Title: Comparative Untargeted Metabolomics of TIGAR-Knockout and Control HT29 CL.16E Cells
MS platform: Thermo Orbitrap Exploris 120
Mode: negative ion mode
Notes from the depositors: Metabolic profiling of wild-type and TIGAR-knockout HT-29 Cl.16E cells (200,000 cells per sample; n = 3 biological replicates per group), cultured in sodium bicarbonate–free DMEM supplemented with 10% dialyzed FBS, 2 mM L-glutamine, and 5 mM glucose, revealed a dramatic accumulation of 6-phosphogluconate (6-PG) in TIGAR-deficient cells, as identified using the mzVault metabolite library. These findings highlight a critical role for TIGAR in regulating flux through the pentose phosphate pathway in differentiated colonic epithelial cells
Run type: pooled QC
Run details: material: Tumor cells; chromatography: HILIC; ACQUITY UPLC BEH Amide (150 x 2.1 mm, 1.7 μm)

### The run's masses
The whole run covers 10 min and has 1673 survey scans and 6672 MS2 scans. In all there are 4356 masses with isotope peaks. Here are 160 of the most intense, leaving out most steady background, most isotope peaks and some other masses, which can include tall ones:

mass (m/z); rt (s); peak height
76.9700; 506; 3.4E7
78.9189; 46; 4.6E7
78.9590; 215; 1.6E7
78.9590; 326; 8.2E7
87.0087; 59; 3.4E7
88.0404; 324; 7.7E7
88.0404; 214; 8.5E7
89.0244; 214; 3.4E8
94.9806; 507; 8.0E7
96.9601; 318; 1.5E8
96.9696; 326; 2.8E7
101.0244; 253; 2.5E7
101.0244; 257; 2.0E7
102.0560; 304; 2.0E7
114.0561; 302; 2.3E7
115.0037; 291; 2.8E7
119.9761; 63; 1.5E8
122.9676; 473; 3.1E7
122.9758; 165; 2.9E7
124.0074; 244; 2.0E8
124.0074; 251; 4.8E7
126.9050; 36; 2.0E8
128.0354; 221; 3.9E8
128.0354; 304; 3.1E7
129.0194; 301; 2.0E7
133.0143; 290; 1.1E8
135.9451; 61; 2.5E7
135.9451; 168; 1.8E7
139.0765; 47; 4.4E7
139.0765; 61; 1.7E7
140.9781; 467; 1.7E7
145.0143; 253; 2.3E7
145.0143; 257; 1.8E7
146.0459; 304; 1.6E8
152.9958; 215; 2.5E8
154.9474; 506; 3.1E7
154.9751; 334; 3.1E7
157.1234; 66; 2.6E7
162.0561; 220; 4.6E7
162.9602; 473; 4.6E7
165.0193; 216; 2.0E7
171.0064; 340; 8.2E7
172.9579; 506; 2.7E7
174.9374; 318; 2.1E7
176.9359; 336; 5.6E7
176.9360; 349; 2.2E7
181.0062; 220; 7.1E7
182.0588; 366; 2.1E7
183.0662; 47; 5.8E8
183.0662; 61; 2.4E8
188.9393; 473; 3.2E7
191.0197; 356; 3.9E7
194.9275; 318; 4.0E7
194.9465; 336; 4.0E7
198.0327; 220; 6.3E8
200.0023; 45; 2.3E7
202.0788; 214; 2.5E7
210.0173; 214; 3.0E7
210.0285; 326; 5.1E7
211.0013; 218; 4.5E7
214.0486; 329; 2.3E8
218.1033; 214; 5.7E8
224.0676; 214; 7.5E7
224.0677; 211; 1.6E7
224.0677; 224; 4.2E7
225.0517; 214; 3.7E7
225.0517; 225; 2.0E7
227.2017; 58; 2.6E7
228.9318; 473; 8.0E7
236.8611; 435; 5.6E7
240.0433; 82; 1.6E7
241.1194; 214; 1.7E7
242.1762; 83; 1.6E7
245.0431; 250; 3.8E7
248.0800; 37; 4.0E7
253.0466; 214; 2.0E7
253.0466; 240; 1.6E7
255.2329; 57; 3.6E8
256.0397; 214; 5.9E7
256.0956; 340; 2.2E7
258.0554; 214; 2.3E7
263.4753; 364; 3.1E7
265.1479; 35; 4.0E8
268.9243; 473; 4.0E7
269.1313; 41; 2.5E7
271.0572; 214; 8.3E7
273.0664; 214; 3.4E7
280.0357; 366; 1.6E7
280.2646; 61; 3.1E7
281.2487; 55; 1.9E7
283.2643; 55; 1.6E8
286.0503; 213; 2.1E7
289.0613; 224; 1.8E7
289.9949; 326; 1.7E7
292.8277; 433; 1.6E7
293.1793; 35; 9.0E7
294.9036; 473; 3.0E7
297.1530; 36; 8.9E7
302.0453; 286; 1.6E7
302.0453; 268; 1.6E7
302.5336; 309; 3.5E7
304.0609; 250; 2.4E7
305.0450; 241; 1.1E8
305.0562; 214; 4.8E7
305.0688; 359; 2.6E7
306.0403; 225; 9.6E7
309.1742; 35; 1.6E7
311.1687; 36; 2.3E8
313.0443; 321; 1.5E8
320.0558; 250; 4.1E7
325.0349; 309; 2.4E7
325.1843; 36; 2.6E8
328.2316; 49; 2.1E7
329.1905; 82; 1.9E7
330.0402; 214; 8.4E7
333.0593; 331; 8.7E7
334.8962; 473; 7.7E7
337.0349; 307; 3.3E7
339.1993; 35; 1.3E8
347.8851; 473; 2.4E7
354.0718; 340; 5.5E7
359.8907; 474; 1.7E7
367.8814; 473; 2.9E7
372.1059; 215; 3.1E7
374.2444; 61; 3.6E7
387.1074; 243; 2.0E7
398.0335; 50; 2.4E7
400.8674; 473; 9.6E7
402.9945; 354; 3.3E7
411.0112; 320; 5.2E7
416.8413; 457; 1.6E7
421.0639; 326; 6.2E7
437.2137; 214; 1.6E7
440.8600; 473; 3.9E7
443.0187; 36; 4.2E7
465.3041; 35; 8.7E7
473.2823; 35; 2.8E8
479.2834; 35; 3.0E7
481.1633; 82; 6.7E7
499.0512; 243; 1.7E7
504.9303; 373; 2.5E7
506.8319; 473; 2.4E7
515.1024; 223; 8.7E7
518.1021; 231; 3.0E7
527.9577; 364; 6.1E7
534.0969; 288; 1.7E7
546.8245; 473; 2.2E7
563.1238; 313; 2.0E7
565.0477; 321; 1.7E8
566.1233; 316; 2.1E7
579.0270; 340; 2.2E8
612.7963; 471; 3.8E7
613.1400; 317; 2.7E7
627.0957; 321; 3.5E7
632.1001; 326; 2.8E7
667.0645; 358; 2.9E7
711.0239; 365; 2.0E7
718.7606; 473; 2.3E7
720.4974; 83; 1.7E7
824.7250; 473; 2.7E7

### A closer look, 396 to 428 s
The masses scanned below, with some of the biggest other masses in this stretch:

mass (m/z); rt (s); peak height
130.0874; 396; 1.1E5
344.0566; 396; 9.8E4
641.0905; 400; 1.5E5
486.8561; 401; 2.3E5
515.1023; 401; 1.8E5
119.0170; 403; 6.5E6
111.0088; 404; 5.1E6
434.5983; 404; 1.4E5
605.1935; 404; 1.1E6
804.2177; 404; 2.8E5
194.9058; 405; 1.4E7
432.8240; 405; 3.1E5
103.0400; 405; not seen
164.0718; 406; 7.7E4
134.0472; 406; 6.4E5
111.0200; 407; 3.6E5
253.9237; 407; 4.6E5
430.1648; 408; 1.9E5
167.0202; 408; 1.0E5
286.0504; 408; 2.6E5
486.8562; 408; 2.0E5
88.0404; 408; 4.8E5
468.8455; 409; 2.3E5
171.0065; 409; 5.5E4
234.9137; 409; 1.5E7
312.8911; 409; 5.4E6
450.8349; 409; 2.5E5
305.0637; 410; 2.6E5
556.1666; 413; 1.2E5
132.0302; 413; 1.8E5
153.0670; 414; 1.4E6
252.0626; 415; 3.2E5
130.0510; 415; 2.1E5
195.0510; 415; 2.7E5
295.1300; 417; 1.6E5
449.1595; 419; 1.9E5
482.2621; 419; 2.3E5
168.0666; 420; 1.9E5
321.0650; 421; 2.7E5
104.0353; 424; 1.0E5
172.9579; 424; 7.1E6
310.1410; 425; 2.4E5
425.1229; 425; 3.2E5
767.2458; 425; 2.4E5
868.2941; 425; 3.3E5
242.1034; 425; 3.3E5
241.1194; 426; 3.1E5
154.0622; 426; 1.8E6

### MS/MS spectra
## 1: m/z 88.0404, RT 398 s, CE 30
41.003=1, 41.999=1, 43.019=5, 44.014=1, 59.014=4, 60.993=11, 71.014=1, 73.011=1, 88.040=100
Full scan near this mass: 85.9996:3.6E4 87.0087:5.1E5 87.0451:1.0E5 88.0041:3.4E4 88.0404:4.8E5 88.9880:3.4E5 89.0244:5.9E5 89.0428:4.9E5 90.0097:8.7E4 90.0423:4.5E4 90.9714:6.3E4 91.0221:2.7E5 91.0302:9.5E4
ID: Mass differences fit CH3NO to 43.019, C2H6O to 41.999. Low-mass fragments fit 71.014 C3H3O2-, 59.014 C2H3O2-, 43.019 C2H3O-, 41.003 C2HO-. Formula: undetermined. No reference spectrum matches.

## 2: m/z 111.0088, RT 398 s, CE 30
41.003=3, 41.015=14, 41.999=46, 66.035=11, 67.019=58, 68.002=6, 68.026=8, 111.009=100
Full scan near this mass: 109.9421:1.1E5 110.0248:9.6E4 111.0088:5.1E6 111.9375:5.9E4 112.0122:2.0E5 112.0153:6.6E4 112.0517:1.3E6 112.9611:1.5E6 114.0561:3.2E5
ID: Composition C5H3O3-; not identified further. Possibly formed in the source.

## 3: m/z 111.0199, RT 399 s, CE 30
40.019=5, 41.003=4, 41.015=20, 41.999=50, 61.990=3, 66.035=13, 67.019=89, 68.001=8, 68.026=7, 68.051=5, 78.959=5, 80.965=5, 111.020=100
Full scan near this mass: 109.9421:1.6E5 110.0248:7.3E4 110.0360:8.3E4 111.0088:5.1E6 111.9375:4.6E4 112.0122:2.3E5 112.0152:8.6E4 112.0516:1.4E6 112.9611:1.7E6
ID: C4H3N2O2-; most likely C4H4N2O2 as [M-H]-. No structure assigned. The spectrum may be mixed.

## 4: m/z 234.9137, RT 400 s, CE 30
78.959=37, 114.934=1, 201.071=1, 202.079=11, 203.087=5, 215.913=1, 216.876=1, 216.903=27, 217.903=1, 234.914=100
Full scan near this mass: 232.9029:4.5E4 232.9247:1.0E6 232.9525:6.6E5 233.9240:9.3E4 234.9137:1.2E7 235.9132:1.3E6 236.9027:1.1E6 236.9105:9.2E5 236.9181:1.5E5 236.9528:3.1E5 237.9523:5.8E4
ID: Reads as inorganic or metal-containing ion. Estimated probability 0.80.

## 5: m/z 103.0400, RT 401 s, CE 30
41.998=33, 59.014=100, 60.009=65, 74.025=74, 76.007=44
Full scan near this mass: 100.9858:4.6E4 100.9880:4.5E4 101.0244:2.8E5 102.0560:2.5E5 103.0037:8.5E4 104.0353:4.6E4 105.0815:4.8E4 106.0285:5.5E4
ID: Composition C4H7O3-; not identified further.

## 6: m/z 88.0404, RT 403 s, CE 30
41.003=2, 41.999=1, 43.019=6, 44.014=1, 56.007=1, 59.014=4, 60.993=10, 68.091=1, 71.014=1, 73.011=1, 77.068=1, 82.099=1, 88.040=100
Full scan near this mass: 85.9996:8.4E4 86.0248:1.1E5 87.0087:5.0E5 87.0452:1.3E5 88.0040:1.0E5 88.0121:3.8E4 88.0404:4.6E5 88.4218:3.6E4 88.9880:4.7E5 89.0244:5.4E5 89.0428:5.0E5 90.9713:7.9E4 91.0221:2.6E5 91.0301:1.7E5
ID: Mass differences fit CH3NO to 43.019. Low-mass fragments fit 71.014 C3H3O2-, 59.014 C2H3O2-, 43.019 C2H3O-, 41.003 C2HO-. Formula: undetermined. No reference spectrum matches.

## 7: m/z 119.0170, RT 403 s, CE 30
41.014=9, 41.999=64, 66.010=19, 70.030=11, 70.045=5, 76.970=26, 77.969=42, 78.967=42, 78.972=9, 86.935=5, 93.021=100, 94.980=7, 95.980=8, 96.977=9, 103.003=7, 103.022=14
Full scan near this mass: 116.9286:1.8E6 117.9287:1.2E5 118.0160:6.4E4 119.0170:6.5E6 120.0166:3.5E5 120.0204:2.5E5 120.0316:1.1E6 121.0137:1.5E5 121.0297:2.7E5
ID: Mass differences fit C3H6 to 76.970. Formula: undetermined. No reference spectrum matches.

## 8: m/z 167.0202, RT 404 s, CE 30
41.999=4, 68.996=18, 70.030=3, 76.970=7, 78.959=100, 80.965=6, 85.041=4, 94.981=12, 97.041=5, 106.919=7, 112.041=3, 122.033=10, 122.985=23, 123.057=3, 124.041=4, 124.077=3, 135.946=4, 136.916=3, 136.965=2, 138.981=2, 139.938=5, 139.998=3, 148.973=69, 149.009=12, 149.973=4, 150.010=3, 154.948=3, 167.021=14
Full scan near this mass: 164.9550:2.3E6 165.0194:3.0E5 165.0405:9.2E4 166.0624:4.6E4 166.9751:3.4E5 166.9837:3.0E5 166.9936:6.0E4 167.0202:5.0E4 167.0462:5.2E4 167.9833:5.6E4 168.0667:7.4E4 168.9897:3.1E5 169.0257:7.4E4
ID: Reads as inorganic or metal-containing ion. Estimated probability 0.80. The spectrum may be mixed.

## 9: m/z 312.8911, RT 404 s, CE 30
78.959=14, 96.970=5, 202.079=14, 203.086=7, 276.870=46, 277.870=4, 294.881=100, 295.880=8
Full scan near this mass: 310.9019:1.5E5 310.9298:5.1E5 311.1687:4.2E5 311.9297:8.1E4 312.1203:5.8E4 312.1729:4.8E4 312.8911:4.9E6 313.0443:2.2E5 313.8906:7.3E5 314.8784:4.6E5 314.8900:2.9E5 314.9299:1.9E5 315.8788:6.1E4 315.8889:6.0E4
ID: Reads as inorganic or metal-containing ion. Estimated probability 0.80.

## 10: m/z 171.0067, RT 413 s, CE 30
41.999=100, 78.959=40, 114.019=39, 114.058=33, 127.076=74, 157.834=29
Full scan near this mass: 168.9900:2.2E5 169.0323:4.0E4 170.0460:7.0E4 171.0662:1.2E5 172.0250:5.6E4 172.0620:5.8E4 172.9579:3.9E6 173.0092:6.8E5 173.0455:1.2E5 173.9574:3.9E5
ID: C3H8O6P-; most likely C3H9O6P as [M-H]-. No structure assigned. Much of the strong signal is not assigned to this ion.

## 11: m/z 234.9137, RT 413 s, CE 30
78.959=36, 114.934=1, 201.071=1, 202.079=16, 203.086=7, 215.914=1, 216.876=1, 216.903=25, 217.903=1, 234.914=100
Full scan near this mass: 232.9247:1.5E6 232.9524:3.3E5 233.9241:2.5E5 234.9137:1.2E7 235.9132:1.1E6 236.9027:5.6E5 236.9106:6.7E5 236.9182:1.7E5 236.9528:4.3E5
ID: Reads as inorganic or metal-containing ion. Estimated probability 0.80.

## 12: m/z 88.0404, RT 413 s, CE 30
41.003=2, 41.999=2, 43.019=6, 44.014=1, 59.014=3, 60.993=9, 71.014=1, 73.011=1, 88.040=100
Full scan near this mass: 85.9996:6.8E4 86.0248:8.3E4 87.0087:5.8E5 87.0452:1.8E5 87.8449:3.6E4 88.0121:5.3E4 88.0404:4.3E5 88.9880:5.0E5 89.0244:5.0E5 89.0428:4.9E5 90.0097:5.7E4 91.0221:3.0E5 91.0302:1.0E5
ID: Mass differences fit CH3NO to 43.019, C2H6O to 41.999. Low-mass fragments fit 71.014 C3H3O2-, 59.014 C2H3O2-, 43.019 C2H3O-, 41.003 C2HO-. Formula: undetermined. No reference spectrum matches.

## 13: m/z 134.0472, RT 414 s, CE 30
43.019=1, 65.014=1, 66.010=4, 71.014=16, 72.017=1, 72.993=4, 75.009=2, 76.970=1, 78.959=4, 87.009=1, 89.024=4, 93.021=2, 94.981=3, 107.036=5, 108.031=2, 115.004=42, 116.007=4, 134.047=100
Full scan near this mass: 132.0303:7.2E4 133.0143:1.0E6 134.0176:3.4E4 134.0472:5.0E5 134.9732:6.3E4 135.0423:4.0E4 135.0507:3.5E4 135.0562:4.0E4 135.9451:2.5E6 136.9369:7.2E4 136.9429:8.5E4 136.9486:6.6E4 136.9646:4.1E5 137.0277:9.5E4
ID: Composition C5H4N5-; not identified further.

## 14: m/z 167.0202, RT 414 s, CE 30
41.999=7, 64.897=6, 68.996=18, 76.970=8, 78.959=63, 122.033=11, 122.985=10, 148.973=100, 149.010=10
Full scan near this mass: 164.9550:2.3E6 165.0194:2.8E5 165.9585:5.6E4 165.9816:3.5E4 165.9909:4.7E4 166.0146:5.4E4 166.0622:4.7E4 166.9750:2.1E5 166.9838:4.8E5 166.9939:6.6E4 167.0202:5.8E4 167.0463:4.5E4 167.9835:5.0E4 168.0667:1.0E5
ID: Reads as inorganic or metal-containing ion. Estimated probability 0.80. The spectrum may be mixed.

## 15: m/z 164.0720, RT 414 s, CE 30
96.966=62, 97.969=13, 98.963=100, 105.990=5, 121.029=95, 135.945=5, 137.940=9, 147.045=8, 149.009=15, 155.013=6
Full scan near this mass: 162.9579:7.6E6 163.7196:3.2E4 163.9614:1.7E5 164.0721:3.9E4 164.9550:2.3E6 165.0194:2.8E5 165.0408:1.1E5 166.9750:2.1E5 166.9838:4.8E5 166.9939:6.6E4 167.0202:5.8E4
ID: Composition C9H10NO2-; not identified further. The spectrum may be mixed.

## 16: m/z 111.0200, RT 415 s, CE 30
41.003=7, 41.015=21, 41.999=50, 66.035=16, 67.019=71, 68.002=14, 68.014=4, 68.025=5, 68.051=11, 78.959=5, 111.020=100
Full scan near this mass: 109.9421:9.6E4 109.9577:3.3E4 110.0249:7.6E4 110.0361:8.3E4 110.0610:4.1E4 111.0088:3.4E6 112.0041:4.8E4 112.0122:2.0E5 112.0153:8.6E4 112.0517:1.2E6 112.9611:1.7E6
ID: C4H3N2O2-; most likely C4H4N2O2 as [M-H]-. No structure assigned. The spectrum may be mixed.

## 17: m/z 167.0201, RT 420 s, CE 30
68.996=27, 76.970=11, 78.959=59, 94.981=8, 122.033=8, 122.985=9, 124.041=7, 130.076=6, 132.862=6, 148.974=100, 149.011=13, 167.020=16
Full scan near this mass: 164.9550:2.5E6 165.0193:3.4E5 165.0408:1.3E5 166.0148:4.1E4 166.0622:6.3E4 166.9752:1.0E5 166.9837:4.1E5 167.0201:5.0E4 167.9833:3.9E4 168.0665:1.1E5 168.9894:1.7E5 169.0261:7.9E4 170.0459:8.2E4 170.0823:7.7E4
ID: Reads as inorganic or metal-containing ion. Estimated probability 0.80. The spectrum may be mixed.

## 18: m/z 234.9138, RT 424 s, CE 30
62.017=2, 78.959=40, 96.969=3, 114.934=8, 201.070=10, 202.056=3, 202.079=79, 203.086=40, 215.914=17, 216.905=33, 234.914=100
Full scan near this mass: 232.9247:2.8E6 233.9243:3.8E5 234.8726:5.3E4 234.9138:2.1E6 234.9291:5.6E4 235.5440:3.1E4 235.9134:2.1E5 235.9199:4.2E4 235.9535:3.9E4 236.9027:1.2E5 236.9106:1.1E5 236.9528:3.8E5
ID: Reads as inorganic or metal-containing ion. Estimated probability 0.80.

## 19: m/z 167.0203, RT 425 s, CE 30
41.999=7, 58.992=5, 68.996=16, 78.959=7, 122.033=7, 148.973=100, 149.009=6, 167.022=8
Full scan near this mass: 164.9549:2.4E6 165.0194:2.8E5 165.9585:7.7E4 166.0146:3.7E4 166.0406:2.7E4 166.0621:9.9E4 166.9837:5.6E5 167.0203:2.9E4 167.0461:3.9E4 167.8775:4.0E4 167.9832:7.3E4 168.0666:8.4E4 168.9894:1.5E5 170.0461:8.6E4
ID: Reads as inorganic or metal-containing ion. A better scan would help confirm this. Estimated probability 0.78. The spectrum may be mixed.

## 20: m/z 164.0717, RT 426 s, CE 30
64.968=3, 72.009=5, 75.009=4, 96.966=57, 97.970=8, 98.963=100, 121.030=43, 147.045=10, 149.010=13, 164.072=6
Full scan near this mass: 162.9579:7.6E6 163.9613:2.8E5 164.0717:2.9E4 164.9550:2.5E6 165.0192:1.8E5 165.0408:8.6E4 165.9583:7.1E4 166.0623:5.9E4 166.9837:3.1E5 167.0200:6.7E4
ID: Composition C9H10NO2-; not identified further. The spectrum may be mixed.

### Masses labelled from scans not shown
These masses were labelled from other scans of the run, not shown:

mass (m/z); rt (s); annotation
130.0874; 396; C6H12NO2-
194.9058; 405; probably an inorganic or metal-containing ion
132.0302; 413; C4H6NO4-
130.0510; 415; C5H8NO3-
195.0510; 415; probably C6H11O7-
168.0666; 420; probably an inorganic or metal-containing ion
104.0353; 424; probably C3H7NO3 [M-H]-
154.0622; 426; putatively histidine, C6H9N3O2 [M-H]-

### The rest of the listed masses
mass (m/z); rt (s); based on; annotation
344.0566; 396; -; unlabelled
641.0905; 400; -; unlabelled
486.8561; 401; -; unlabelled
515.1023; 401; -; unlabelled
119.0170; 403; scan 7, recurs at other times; unlabelled (perhaps background, or a peak's tail)
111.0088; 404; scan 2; probably C5H3O3-
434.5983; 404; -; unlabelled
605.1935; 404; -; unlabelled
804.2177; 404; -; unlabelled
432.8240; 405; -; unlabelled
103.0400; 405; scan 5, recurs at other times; probably C4H7O3- (not in the survey scan, so doubtful) (perhaps background, or a peak's tail)
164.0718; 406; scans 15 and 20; probably C9H10NO2- (the spectrum may be mixed)
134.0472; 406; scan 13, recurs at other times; probably C5H4N5- (perhaps background, or a peak's tail)
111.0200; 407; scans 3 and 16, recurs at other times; probably C4H4N2O2 [M-H]- (the spectrum may be mixed) (perhaps background, or a peak's tail)
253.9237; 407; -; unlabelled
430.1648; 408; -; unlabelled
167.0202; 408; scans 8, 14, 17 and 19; probably an inorganic or metal-containing ion
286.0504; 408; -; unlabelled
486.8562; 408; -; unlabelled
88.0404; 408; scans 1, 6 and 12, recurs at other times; unlabelled (perhaps background, or a peak's tail)
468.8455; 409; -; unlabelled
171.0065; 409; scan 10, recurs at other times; probably C3H9O6P [M-H]- (the spectrum may be mixed) (perhaps background, or a peak's tail)
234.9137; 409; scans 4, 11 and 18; probably an inorganic or metal-containing ion
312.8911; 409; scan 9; probably an inorganic or metal-containing ion
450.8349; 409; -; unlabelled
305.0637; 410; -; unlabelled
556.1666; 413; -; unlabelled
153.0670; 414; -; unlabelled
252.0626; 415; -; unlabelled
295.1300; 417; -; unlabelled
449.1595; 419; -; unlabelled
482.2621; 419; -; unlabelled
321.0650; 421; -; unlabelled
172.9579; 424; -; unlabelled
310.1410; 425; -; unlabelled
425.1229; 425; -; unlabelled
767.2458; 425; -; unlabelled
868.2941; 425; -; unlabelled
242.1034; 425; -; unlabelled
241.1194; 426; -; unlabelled